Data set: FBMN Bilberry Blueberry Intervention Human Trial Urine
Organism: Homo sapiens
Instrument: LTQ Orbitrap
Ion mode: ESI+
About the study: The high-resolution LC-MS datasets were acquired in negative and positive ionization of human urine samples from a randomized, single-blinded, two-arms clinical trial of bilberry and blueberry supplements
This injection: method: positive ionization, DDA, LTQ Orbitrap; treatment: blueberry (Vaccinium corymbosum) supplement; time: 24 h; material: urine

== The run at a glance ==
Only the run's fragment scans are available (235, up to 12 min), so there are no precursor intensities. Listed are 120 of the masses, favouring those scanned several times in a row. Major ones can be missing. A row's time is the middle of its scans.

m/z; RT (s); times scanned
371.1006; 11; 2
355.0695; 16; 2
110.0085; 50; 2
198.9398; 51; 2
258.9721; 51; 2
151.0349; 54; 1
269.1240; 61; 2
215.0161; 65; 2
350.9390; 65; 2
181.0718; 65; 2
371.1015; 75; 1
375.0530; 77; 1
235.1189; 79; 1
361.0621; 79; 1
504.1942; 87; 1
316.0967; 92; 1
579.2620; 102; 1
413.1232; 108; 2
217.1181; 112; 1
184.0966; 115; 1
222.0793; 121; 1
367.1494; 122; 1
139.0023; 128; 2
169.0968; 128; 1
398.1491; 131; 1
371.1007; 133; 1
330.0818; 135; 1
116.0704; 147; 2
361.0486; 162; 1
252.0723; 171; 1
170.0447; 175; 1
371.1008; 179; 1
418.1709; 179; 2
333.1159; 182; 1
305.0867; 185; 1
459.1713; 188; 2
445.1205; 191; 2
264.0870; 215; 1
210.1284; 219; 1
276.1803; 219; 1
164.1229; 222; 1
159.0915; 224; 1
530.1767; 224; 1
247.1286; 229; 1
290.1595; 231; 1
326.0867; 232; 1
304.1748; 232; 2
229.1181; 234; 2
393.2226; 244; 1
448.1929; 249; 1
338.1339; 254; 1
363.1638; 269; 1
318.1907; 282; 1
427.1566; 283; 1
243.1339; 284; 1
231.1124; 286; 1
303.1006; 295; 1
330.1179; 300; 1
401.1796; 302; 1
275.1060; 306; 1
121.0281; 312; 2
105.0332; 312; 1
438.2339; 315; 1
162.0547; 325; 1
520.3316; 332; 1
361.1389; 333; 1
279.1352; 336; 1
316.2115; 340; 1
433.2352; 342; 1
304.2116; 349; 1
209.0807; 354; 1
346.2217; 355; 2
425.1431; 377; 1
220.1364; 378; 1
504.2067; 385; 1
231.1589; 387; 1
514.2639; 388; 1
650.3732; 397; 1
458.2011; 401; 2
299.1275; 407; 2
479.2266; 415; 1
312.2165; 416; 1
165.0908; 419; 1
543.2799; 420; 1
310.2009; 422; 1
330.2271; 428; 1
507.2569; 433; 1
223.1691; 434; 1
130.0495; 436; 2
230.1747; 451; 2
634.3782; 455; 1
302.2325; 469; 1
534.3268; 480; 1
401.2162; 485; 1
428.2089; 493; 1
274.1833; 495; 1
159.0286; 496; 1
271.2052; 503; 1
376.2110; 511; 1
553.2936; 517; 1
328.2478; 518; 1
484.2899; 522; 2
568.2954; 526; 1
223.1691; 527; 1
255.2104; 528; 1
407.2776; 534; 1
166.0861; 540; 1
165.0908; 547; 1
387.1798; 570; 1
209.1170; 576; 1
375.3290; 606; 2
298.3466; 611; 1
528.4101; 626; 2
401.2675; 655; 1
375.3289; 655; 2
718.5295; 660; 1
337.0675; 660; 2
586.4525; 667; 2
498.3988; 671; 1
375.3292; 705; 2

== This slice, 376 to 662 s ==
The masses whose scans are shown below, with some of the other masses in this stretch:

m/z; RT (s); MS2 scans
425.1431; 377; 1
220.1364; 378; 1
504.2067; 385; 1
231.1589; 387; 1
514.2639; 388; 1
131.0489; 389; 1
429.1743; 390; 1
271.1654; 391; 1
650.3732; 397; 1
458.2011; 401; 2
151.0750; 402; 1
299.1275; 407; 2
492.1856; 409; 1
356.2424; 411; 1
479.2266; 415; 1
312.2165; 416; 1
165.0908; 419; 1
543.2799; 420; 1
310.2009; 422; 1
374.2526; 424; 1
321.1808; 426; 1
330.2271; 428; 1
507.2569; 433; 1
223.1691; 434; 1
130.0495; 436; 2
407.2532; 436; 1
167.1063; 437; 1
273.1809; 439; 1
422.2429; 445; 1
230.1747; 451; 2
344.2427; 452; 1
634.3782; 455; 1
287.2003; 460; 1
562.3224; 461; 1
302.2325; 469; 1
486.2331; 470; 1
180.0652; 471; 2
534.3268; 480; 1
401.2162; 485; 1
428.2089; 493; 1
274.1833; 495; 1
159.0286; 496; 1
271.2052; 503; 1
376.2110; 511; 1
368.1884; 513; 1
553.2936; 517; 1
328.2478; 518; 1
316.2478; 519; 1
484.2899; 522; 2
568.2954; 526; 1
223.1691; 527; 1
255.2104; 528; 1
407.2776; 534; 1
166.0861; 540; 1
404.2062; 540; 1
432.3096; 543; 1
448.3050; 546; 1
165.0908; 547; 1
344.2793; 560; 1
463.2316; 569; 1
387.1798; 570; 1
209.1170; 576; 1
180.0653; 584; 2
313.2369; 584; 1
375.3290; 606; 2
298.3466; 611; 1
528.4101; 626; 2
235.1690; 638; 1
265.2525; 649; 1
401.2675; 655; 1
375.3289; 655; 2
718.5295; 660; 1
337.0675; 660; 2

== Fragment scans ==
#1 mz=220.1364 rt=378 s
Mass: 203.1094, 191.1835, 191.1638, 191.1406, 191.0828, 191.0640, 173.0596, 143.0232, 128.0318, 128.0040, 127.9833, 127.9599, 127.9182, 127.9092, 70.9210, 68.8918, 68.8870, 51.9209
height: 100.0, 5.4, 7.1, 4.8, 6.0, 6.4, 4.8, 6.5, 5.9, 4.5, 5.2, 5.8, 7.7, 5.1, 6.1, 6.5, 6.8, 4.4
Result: Best ion formula, uncertain: C10H22NO2S+. Confidence 0.60.
Fragment ions:
- 203.1094: C10H19O2S+ loss of NH3

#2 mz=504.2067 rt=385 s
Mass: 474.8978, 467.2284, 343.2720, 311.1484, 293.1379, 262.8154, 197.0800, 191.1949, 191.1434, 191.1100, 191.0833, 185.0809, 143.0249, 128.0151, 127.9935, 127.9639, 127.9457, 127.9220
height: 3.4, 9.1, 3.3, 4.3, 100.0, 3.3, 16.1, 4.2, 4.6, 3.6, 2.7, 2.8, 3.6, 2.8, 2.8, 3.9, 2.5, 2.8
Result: Ion C22H34NO12+, likely [M+NH4]+ of C22H30O12; structure open. This scan alone may not settle the call. Confidence 0.73.
Fragment ions:
- 191.1434: C13H19O+
- 197.0800: C10H13O4+
- 293.1379: C16H21O5+
- 311.1484: C16H23O6+

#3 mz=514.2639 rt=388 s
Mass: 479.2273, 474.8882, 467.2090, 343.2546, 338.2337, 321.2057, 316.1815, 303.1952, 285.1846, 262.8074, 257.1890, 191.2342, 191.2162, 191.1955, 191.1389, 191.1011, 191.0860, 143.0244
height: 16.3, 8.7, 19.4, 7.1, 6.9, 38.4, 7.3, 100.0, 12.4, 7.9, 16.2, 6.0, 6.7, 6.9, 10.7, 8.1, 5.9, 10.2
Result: Ion C25H40NO10+, likely [M+NH4]+ of C25H36O10; structure open. Confidence 0.77.
Fragment ions:
- 191.0860: C15H11+
- 257.1890: C18H25O+
- 285.1846: C19H25O2+
- 303.1952: C19H27O3+
- 321.2057: C19H29O4+
- 479.2273: C25H35O9+ loss of H2O + NH3

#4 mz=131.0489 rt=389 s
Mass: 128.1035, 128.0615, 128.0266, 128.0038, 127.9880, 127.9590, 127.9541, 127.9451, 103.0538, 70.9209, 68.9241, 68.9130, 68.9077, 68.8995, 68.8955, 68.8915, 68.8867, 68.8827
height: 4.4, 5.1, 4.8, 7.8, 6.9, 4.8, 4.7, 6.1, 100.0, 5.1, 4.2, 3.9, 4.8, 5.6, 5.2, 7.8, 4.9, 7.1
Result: Best ion formula, uncertain: C9H7O+. Confidence 0.85.
Fragment ions:
- 103.0538: C8H7+ loss of CO

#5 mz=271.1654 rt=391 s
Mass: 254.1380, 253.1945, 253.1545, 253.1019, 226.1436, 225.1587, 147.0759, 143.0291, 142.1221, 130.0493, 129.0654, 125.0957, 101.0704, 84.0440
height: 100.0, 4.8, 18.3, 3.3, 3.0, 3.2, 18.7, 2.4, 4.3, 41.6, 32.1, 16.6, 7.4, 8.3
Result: Probably FA 8:1 amide of glutamine, C13H22N2O4, as [M+H]+. Confidence 0.72.
Fragment ions:
- 84.0440: C4H6NO+
- 101.0704: C4H9N2O+
- 125.0957: C8H13O+
- 129.0654: C5H9N2O2+
- 130.0493: C5H8NO3+
- 142.1221: C8H16NO+
- 147.0759: C5H11N2O3+
- 253.1545: C13H21N2O3+ loss of H2O
- 254.1380: C13H20NO4+ loss of NH3

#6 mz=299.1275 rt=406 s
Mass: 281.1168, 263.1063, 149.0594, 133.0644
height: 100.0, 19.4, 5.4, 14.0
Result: The ion is C18H19O4+. Confidence 1.00.
Fragment ions:
- 133.0644: C9H9O+
- 149.0594: C9H9O2+
- 263.1063: C18H15O2+ loss of 2 H2O
- 281.1168: C18H17O3+ loss of H2O

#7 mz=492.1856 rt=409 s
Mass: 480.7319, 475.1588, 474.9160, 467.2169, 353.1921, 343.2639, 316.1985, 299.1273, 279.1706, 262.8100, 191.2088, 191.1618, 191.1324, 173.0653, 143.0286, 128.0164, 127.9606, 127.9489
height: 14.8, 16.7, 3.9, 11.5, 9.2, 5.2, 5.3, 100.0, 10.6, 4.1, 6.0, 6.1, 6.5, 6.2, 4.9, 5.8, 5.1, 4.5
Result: Best ion formula, uncertain: C24H30NO10+. Confidence 0.75.
Fragment ions:
- 299.1273: C18H19O4+
- 475.1588: C24H27O10+ loss of NH3

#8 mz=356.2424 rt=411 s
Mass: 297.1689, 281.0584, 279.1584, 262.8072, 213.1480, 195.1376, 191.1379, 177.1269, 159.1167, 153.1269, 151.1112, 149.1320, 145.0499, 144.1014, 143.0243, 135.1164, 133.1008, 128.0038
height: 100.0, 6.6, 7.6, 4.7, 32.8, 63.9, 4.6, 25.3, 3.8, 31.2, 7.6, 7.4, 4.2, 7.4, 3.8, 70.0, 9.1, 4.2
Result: The ion is C19H34NO5+. Confidence 1.00. Class: Fatty Acyls.
Fragment ions:
- 133.1008: C10H13+
- 135.1164: C10H15+
- 144.1014: C7H14NO2+
- 145.0499: C6H9O4+
- 149.1320: C11H17+
- 151.1112: C10H15O+
- 153.1269: C10H17O+
- 177.1269: C12H17O+
- 195.1376: C12H19O2+
- 213.1480: C12H21O3+
- 279.1584: C16H23O4+
- 297.1689: C16H25O5+ loss of C3H9N

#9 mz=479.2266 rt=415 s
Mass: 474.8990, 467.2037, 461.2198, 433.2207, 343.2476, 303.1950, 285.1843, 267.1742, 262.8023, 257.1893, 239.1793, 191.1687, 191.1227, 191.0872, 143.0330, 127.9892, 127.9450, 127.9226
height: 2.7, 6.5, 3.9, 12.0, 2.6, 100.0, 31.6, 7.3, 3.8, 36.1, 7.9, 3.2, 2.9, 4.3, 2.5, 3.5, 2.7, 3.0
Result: The ion is C25H35O9+. Confidence 0.99.
Chance of each structure for C25H34O9 [M+H]+:
- 4-Hadg, CC12CCC3C(CCC4=C(OC5OC(C(=O)O)C(O)C(O)C5O)C(=O)CCC43C)C1CCC2=O 0.20
- none of these 0.80
Fragment ions:
- 239.1793: C18H23+
- 257.1893: C18H25O+
- 267.1742: C19H23O+
- 285.1843: C19H25O2+
- 303.1950: C19H27O3+
- 433.2207: C24H33O7+ loss of CH2O2

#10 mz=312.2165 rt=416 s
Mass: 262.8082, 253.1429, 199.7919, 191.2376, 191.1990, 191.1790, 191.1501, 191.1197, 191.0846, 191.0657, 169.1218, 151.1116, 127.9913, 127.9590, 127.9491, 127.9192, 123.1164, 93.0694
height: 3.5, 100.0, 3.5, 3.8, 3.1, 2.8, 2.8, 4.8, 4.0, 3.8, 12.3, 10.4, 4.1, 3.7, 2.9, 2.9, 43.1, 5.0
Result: The ion is C17H30NO4+. Confidence 0.98. Class: Fatty Acyls.
Fragment ions:
- 93.0694: C7H9+
- 123.1164: C9H15+
- 151.1116: C10H15O+
- 169.1218: C10H17O2+
- 253.1429: C14H21O4+ loss of C3H9N

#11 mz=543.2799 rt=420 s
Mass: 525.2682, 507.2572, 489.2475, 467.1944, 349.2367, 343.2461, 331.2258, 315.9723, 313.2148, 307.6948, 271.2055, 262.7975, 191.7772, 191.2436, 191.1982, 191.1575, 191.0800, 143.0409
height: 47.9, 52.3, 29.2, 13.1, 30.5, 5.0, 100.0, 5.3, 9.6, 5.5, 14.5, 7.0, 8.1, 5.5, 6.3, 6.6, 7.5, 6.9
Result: The ion is C27H43O11+. Confidence 0.99.
Chance of each structure for C27H42O11 [M+H]+:
- Cortolone-3-glucuronide, CC12CC(OC3OC(C(=O)O)C(O)C(O)C3O)CCC1CCC1C2C(=O)CC2(C)C1CCC2(O)C(O)CO 0.28
- CC12CCC(OC3OC(C(=O)O)C(O)C(O)C3O)CC1CCC1C2C(=O)CC2(C)C1CCC2(O)C(O)CO 0.17
- none of these 0.55
Fragment ions:
- 271.2055: C19H27O+
- 313.2148: C21H29O2+
- 331.2258: C21H31O3+
- 343.2461: C19H35O5+
- 349.2367: C21H33O4+
- 489.2475: C27H37O8+ loss of 3 H2O
- 507.2572: C27H39O9+ loss of 2 H2O
- 525.2682: C27H41O10+ loss of H2O

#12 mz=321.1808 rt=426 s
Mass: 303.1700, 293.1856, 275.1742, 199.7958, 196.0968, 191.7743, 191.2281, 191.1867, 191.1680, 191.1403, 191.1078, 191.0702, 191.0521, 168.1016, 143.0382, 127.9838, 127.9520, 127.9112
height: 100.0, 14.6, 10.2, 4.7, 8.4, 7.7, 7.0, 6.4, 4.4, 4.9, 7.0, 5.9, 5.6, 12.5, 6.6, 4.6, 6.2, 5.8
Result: Ion C17H25N2O4+, likely [M+H]+ of C17H24N2O4; structure open. Confidence 0.79.
Fragment ions:
- 168.1016: C9H14NO2+
- 191.0702: C11H11O3+
- 196.0968: C10H14NO3+
- 275.1742: C16H23N2O2+ loss of CH2O2
- 293.1856: C16H25N2O3+ loss of CO
- 303.1700: C17H23N2O3+ loss of H2O

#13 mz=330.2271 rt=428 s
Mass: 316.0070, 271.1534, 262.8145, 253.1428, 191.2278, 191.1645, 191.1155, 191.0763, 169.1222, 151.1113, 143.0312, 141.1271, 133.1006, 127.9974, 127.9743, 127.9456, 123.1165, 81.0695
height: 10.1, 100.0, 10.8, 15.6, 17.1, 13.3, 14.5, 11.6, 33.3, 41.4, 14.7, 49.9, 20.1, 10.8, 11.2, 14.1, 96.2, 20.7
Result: Ion C17H32NO5+, likely [M+H]+ of C17H31NO5; structure open. Confidence 0.83.
Fragment ions:
- 81.0695: C6H9+
- 123.1165: C9H15+
- 127.9974: C4H2NO4+
- 133.1006: C10H13+
- 141.1271: C9H17O+
- 151.1113: C10H15O+
- 169.1222: C10H17O2+
- 191.1645: C10H23O3+
- 253.1428: C14H21O4+
- 271.1534: C14H23O5+ loss of C3H9N

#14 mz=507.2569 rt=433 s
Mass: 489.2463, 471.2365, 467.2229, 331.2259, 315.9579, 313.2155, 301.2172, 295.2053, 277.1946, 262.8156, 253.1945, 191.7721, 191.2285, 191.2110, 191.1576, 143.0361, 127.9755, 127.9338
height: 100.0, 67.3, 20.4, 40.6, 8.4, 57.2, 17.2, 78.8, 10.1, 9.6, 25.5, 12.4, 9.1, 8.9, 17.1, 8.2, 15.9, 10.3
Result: Best ion formula, uncertain: C27H39O9+. Confidence 0.67.
Fragment ions:
- 253.1945: C19H25+
- 277.1946: C21H25+
- 295.2053: C21H27O+
- 313.2155: C21H29O2+
- 331.2259: C21H31O3+
- 471.2365: C27H35O7+ loss of 2 H2O
- 489.2463: C27H37O8+ loss of H2O

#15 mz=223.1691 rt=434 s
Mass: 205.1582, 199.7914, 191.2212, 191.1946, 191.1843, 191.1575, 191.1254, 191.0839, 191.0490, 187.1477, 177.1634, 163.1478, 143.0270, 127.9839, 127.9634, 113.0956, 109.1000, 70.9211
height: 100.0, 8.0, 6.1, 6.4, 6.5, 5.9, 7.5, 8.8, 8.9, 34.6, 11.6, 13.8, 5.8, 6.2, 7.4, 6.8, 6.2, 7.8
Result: Ion C14H23O2+, likely [M+H]+ of C14H22O2; structure open. Confidence 0.82.
Chance of each structure for C14H22O2 [M+H]+:
- CC1CCC2(O)C(=O)CCC3C(C12)C3(C)C 0.13
- CC1(O)CCC2CCC(=O)C3C(C21)C3(C)C 0.12
- CC1(O)CCC2C(=O)CCC3C(C21)C3(C)C 0.05
- 2-ethyl-6-methyl-12-oxatricyclo[6.3.1.01,6]dodecan-11-one, CCC1CCCC2(C)CC3CCC(=O)C12O3 0.04
- none of these 0.66
Fragment ions:
- 109.1000: C8H13+
- 113.0956: C7H13O+
- 163.1478: C12H19+ loss of C2H4O2
- 177.1634: C13H21+ loss of CH2O2
- 187.1477: C14H19+ loss of 2 H2O
- 205.1582: C14H21O+ loss of H2O

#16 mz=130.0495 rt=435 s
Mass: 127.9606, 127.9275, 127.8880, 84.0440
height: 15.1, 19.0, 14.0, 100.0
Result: Ion C5H8NO3+, likely [M+H]+ of C5H7NO3; structure open. Confidence 0.77.
Chance of each structure for C5H7NO3 [M+H]+:
- Pyroglutamic acid, O=C1CCC(C(=O)O)N1 0.26
- none of these 0.74
Fragment ions:
- 84.0440: C4H6NO+ loss of CH2O2

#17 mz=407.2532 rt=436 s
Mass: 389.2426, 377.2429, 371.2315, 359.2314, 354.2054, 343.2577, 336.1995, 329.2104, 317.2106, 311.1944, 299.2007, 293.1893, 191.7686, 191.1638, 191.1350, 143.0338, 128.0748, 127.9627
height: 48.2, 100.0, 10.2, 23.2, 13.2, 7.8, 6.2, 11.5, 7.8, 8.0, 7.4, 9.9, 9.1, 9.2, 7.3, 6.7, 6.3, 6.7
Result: Ion C22H35N2O5+, likely [M+H]+ of C22H34N2O5; structure open. Confidence 0.75.
Fragment ions:
- 191.1638: C10H23O3+
- 293.1893: C21H25O+
- 299.2007: C20H27O2+
- 317.2106: C20H29O3+ loss of C2H6N2O2
- 329.2104: C21H29O3+ loss of CH6N2O2
- 354.2054: C22H28NO3+ loss of 2 H2O + NH3
- 359.2314: C21H31N2O3+ loss of CH4O2
- 371.2315: C22H31N2O3+ loss of 2 H2O
- 377.2429: C21H33N2O4+ loss of CH2O
- 389.2426: C22H33N2O4+ loss of H2O

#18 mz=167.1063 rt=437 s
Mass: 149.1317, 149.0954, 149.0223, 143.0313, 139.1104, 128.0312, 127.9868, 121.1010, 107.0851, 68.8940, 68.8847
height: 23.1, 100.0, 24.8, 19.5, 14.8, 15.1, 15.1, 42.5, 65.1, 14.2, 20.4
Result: Ion C10H15O2+, likely [M+H]+ of C10H14O2; structure open. This scan alone may not settle the call. Confidence 0.75.
Chance of each structure for C10H14O2 [M+H]+:
- Perillic acid, C=C(C)C1CC=C(C(=O)O)CC1 0.26
- C=C(C)C1CC(=O)C2(C)OC2C1 0.07
- 6-hydroxy-2-methyl-5-(prop-1-en-2-yl)cyclohex-2-en-1-one, C=C(C)C1CC=C(C)C(=O)C1O 0.04
- none of these 0.63
Fragment ions:
- 107.0851: C8H11+ loss of C2H4O2
- 121.1010: C9H13+ loss of CH2O2
- 139.1104: C9H15O+ loss of CO
- 149.0954: C10H13O+ loss of H2O

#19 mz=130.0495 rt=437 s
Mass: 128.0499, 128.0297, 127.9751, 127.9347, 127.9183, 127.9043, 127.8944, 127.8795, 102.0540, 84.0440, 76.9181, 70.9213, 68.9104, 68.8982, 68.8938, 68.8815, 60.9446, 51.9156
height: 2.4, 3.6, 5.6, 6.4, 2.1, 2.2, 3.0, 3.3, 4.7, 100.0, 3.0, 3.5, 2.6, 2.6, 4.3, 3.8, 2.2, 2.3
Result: Ion C5H8NO3+, likely [M+H]+ of C5H7NO3; structure open. This scan alone may not settle the call. Confidence 0.71.
Chance of each structure for C5H7NO3 [M+H]+:
- Pyroglutamic acid, O=C1CCC(C(=O)O)N1 0.23
- none of these 0.77
Fragment ions:
- 84.0440: C4H6NO+ loss of CH2O2
- 102.0540: C4H8NO2+ loss of CO

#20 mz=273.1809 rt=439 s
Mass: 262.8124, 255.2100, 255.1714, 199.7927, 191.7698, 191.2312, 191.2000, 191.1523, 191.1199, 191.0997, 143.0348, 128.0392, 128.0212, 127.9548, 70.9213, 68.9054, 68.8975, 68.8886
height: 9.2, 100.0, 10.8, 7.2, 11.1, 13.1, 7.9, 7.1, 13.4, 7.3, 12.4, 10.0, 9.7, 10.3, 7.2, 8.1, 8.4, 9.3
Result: The ion is C13H25N2O4+. This scan alone may not settle the call. Much of the strong signal is not assigned to this ion.

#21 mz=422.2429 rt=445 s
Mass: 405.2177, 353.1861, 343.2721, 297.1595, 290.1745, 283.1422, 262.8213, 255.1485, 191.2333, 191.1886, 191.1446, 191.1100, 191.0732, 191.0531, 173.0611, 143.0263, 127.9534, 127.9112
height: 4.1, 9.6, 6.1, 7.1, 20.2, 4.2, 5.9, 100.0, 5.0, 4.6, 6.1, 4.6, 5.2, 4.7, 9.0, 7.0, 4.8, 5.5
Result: Ion C25H32N3O3+, likely [M+H]+ of C25H31N3O3; structure open. Confidence 0.78.
Fragment ions:
- 255.1485: C16H19N2O+
- 290.1745: C17H24NO3+
- 297.1595: C18H21N2O2+
- 353.1861: C21H25N2O3+ loss of C4H7N
- 405.2177: C25H29N2O3+ loss of NH3

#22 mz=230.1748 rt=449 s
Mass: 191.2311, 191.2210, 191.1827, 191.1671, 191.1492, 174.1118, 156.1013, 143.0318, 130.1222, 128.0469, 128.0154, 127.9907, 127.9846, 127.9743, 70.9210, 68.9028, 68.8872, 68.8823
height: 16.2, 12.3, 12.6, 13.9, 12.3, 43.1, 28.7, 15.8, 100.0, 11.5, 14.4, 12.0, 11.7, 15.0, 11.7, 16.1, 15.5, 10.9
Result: Tentatively Icaridin, CCC(C)OC(=O)N1CCCCC1CCO (C12H23NO3, [M+H]+).

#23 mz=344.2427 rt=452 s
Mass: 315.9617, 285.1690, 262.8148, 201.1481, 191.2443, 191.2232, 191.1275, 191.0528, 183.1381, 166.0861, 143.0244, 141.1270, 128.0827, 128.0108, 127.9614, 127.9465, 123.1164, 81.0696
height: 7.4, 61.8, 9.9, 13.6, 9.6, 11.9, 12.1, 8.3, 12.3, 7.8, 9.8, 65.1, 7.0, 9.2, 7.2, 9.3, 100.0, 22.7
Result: The ion is C18H34NO5+. Confidence 1.00.
Fragment ions:
- 81.0696: C6H9+
- 123.1164: C9H15+
- 141.1270: C9H17O+
- 166.0861: C9H12NO2+
- 183.1381: C11H19O2+
- 191.1275: C9H19O4+
- 201.1481: C11H21O3+
- 285.1690: C15H25O5+ loss of C3H9N

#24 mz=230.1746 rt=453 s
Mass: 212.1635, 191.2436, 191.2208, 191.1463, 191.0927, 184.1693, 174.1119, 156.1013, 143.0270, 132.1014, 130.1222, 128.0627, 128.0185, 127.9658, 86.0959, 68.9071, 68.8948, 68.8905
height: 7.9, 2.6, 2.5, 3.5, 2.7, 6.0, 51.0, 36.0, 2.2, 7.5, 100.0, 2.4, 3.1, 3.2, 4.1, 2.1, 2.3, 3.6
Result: [M+H]+ of C12H23NO3, probably Icaridin, CCC(C)OC(=O)N1CCCCC1CCO. Confidence 0.83.
Chance of each structure for C12H23NO3 [M+H]+:
- Icaridin, CCC(C)OC(=O)N1CCCCC1CCO 0.83
- none of these 0.17
Fragment ions:
- 86.0959: C5H12N+
- 130.1222: C7H16NO+
- 132.1014: C6H14NO2+ loss of C6H10O
- 156.1013: C8H14NO2+ loss of C4H10O
- 174.1119: C8H16NO3+ loss of C4H8
- 184.1693: C11H22NO+ loss of CH2O2
- 212.1635: C12H22NO2+ loss of H2O

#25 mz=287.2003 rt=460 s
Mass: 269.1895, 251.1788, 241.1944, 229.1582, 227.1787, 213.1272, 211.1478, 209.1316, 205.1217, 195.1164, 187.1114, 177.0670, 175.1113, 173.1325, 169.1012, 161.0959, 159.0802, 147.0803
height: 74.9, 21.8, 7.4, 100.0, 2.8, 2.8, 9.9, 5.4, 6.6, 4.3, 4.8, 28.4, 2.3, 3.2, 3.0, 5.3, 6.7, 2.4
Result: The ion is C19H27O2+. Confidence 1.00.
Fragment ions:
- 159.0802: C11H11O+
- 161.0959: C11H13O+
- 187.1114: C13H15O+
- 205.1217: C13H17O2+ loss of C6H10
- 209.1316: C16H17+
- 211.1478: C16H19+ loss of C3H8O2
- 229.1582: C16H21O+ loss of C3H6O
- 241.1944: C18H25+ loss of CH2O2
- 251.1788: C19H23+ loss of 2 H2O
- 269.1895: C19H25O+ loss of H2O

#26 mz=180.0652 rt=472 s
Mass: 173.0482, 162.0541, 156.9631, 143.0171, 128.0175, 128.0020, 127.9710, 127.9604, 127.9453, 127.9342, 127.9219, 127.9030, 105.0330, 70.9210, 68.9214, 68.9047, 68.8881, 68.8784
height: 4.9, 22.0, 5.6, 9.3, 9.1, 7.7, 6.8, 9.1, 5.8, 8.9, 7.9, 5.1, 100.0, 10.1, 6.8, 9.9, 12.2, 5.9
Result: Tentatively Hippuric acid, O=C(O)CNC(=O)c1ccccc1 (C9H9NO3, [M+H]+). Confidence 0.56.
Chance of each structure for C9H9NO3 [M+H]+:
- Hippuric acid, O=C(O)CNC(=O)c1ccccc1 0.56
- none of these 0.44
Fragment ions:
- 105.0330: C7H5O+ loss of C2H5NO2
- 162.0541: C9H8NO2+ loss of H2O

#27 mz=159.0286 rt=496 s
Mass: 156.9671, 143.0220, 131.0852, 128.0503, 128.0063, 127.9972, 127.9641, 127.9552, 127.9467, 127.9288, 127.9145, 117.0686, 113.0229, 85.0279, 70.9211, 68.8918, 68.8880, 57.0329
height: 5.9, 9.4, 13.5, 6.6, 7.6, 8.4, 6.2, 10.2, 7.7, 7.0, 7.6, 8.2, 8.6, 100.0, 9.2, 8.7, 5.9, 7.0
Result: The ion is C6H7O5+. Confidence 0.99.
Fragment ions:
- 57.0329: C3H5O+
- 85.0279: C4H5O2+ loss of C2H2O3
- 113.0229: C5H5O3+ loss of CH2O2

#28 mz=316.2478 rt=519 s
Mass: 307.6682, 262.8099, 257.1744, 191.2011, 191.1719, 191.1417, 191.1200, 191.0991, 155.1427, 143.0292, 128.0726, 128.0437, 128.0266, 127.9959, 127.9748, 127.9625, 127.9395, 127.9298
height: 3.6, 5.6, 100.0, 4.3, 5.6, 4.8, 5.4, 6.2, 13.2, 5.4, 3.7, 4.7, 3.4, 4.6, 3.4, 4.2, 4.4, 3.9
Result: The ion is C17H34NO4+. Confidence 1.00.
Fragment ions:
- 155.1427: C10H19O+
- 257.1744: C14H25O4+ loss of C3H9N

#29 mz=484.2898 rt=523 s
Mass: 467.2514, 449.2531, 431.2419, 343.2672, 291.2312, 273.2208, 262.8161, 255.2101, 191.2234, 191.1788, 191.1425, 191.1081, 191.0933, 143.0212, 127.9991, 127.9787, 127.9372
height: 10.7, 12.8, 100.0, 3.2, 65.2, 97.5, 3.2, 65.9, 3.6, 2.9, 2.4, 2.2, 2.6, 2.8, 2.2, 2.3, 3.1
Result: Tentatively Androsterone glucuronide, CC12CCC3C(CCC4CC(OC5OC(C(=O)O)C(O)C(O)C5O)CCC43C)C1CCC2=O or a related isomer (C25H38O8, [M+NH4]+). Confidence 0.55.
Fragment ions:
- 255.2101: C19H27+
- 273.2208: C19H29O+
- 291.2312: C19H31O2+
- 431.2419: C25H35O6+ loss of 2 H2O + NH3
- 449.2531: C25H37O7+ loss of H2O + NH3

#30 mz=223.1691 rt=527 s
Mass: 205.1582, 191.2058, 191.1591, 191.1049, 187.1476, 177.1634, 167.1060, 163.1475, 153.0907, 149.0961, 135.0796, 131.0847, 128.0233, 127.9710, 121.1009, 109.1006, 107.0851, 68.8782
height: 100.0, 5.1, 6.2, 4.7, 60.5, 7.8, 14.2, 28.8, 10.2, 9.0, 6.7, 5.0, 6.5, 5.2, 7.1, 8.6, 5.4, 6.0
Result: The ion is C14H23O2+. Confidence 1.00.
Fragment ions:
- 107.0851: C8H11+
- 109.1006: C8H13+
- 121.1009: C9H13+
- 135.0796: C9H11O+ loss of C5H12O
- 149.0961: C10H13O+ loss of C4H10O
- 153.0907: C9H13O2+ loss of C5H10
- 163.1475: C12H19+ loss of C2H4O2
- 167.1060: C10H15O2+ loss of C4H8
- 177.1634: C13H21+ loss of CH2O2
- 187.1476: C14H19+ loss of 2 H2O
- 205.1582: C14H21O+ loss of H2O

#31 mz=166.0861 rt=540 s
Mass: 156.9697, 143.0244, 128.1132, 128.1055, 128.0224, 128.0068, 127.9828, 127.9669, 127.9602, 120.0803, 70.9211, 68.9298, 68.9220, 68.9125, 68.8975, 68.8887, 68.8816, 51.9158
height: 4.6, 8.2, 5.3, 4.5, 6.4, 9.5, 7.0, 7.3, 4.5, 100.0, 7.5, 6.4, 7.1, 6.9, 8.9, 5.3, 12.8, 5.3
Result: Ion C9H12NO2+, likely [M+H]+ of C9H11NO2; structure open. Confidence 0.96.
Fragment ions:
- 120.0803: C8H10N+ loss of CH2O2

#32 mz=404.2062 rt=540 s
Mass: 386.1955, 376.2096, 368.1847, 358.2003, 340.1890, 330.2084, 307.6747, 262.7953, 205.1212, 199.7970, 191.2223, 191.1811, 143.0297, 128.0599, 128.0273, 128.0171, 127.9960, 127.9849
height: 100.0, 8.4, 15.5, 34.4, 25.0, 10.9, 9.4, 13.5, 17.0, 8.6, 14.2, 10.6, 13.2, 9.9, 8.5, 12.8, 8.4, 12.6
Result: The ion is C22H30NO6+. Confidence 0.99.
Fragment ions:
- 205.1212: C13H17O2+
- 340.1890: C21H26NO3+ loss of CH2O2 + H2O
- 358.2003: C21H28NO4+ loss of CH2O2
- 368.1847: C22H26NO4+ loss of 2 H2O
- 376.2096: C21H30NO5+ loss of CO
- 386.1955: C22H28NO5+ loss of H2O

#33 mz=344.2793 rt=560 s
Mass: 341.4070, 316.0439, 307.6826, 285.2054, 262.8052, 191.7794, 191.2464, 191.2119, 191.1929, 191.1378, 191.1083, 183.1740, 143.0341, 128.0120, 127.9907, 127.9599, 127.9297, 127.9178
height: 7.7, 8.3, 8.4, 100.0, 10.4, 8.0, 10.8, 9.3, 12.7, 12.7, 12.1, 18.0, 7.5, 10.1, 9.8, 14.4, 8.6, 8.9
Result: The ion is C19H38NO4+. Confidence 0.99.
Fragment ions:
- 183.1740: C12H23O+
- 285.2054: C16H29O4+ loss of C3H9N

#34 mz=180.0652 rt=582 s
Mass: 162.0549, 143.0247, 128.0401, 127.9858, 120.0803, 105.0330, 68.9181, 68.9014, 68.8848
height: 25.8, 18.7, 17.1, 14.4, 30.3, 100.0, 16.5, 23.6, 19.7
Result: Tentatively Hippuric acid, O=C(O)CNC(=O)c1ccccc1 (C9H9NO3, [M+H]+). This scan alone may not settle the call. Confidence 0.53.
Chance of each structure for C9H9NO3 [M+H]+:
- Hippuric acid, O=C(O)CNC(=O)c1ccccc1 0.53
- none of these 0.47
Fragment ions:
- 105.0330: C7H5O+ loss of C2H5NO2
- 162.0549: C9H8NO2+ loss of H2O

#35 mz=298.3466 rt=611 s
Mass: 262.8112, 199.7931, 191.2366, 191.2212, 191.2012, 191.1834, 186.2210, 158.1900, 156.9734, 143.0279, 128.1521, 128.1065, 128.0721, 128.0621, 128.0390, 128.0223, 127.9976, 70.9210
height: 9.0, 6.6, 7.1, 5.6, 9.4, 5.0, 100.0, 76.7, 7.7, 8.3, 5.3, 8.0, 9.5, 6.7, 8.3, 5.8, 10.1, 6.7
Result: The ion is C20H44N+. Confidence 0.98.
Fragment ions:
- 158.1900: C10H24N+
- 186.2210: C12H28N+

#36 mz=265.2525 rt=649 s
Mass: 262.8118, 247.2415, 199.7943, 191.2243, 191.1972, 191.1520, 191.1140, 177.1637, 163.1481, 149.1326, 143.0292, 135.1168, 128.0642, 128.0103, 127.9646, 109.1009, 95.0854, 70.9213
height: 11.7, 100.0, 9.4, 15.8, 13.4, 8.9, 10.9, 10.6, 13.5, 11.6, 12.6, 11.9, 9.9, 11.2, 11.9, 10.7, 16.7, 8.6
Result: The ion is C18H33O+. Confidence 0.99.
Fragment ions:
- 95.0854: C7H11+
- 109.1009: C8H13+
- 135.1168: C10H15+
- 149.1326: C11H17+
- 163.1481: C12H19+
- 177.1637: C13H21+ loss of C5H12O
- 247.2415: C18H31+ loss of H2O

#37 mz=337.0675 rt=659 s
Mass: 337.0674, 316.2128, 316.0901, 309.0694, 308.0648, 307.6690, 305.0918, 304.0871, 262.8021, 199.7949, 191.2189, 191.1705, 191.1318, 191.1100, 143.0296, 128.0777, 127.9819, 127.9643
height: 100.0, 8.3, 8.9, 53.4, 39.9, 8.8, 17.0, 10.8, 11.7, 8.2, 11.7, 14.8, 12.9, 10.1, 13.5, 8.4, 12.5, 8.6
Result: Best ion formula, uncertain: C17H14NaO6+. This scan alone may not settle the call.

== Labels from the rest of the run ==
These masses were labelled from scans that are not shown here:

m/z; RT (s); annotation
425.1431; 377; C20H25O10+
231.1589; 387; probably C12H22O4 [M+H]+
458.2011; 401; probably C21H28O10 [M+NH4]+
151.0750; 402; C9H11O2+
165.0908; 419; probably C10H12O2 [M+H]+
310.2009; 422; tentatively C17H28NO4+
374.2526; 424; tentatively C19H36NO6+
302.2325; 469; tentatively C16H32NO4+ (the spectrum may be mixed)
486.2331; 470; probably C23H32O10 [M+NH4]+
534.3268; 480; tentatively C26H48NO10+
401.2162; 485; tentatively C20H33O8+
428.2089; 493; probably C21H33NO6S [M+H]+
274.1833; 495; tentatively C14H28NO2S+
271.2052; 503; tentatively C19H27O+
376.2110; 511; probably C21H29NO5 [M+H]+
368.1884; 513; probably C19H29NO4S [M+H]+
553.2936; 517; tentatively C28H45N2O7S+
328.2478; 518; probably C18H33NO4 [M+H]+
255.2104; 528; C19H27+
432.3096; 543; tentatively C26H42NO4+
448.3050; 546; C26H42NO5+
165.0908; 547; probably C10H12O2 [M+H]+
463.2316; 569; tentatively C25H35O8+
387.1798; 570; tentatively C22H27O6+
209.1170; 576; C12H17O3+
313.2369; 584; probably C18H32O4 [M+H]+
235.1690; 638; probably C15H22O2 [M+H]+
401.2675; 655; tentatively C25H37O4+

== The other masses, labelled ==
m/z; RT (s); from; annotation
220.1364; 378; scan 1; tentatively C10H22NO2S+
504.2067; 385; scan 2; probably C22H30O12 [M+NH4]+
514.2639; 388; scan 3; probably C25H36O10 [M+NH4]+
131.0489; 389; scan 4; tentatively C9H7O+
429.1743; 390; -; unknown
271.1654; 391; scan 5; likely FA 8:1 amide of glutamine, C13H22N2O4 [M+H]+
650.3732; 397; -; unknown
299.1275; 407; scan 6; C18H19O4+
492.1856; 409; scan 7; tentatively C24H30NO10+
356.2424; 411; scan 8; C19H34NO5+
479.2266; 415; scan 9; C25H35O9+
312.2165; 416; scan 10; C17H30NO4+
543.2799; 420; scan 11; C27H43O11+
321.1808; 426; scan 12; probably C17H24N2O4 [M+H]+
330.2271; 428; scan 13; probably C17H31NO5 [M+H]+
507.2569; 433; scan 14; tentatively C27H39O9+
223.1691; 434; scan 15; probably C14H22O2 [M+H]+
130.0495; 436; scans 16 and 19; probably C5H7NO3 [M+H]+
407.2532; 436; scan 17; probably C22H34N2O5 [M+H]+
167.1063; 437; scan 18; probably C10H14O2 [M+H]+
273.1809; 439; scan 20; probably C13H25N2O4+ (the spectrum may be mixed)
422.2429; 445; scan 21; probably C25H31N3O3 [M+H]+
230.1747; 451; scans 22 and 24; likely Icaridin, C12H23NO3 [M+H]+
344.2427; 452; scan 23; C18H34NO5+
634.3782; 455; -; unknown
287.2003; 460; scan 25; C19H27O2+
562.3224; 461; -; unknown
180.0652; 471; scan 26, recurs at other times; tentatively Hippuric acid, C9H9NO3 [M+H]+ (perhaps background, or a peak's tail)
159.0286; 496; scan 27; C6H7O5+
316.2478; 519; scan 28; C17H34NO4+
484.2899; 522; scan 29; tentatively Androsterone glucuronide or an isomer, C25H38O8 [M+NH4]+
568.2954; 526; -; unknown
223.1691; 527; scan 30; C14H23O2+
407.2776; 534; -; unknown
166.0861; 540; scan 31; probably C9H11NO2 [M+H]+
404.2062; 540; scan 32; C22H30NO6+
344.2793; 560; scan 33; C19H38NO4+
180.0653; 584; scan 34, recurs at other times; tentatively Hippuric acid, C9H9NO3 [M+H]+ (perhaps background, or a peak's tail)
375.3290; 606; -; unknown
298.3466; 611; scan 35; C20H44N+
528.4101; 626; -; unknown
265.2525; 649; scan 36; C18H33O+
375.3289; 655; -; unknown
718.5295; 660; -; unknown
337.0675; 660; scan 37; tentatively C17H14NaO6+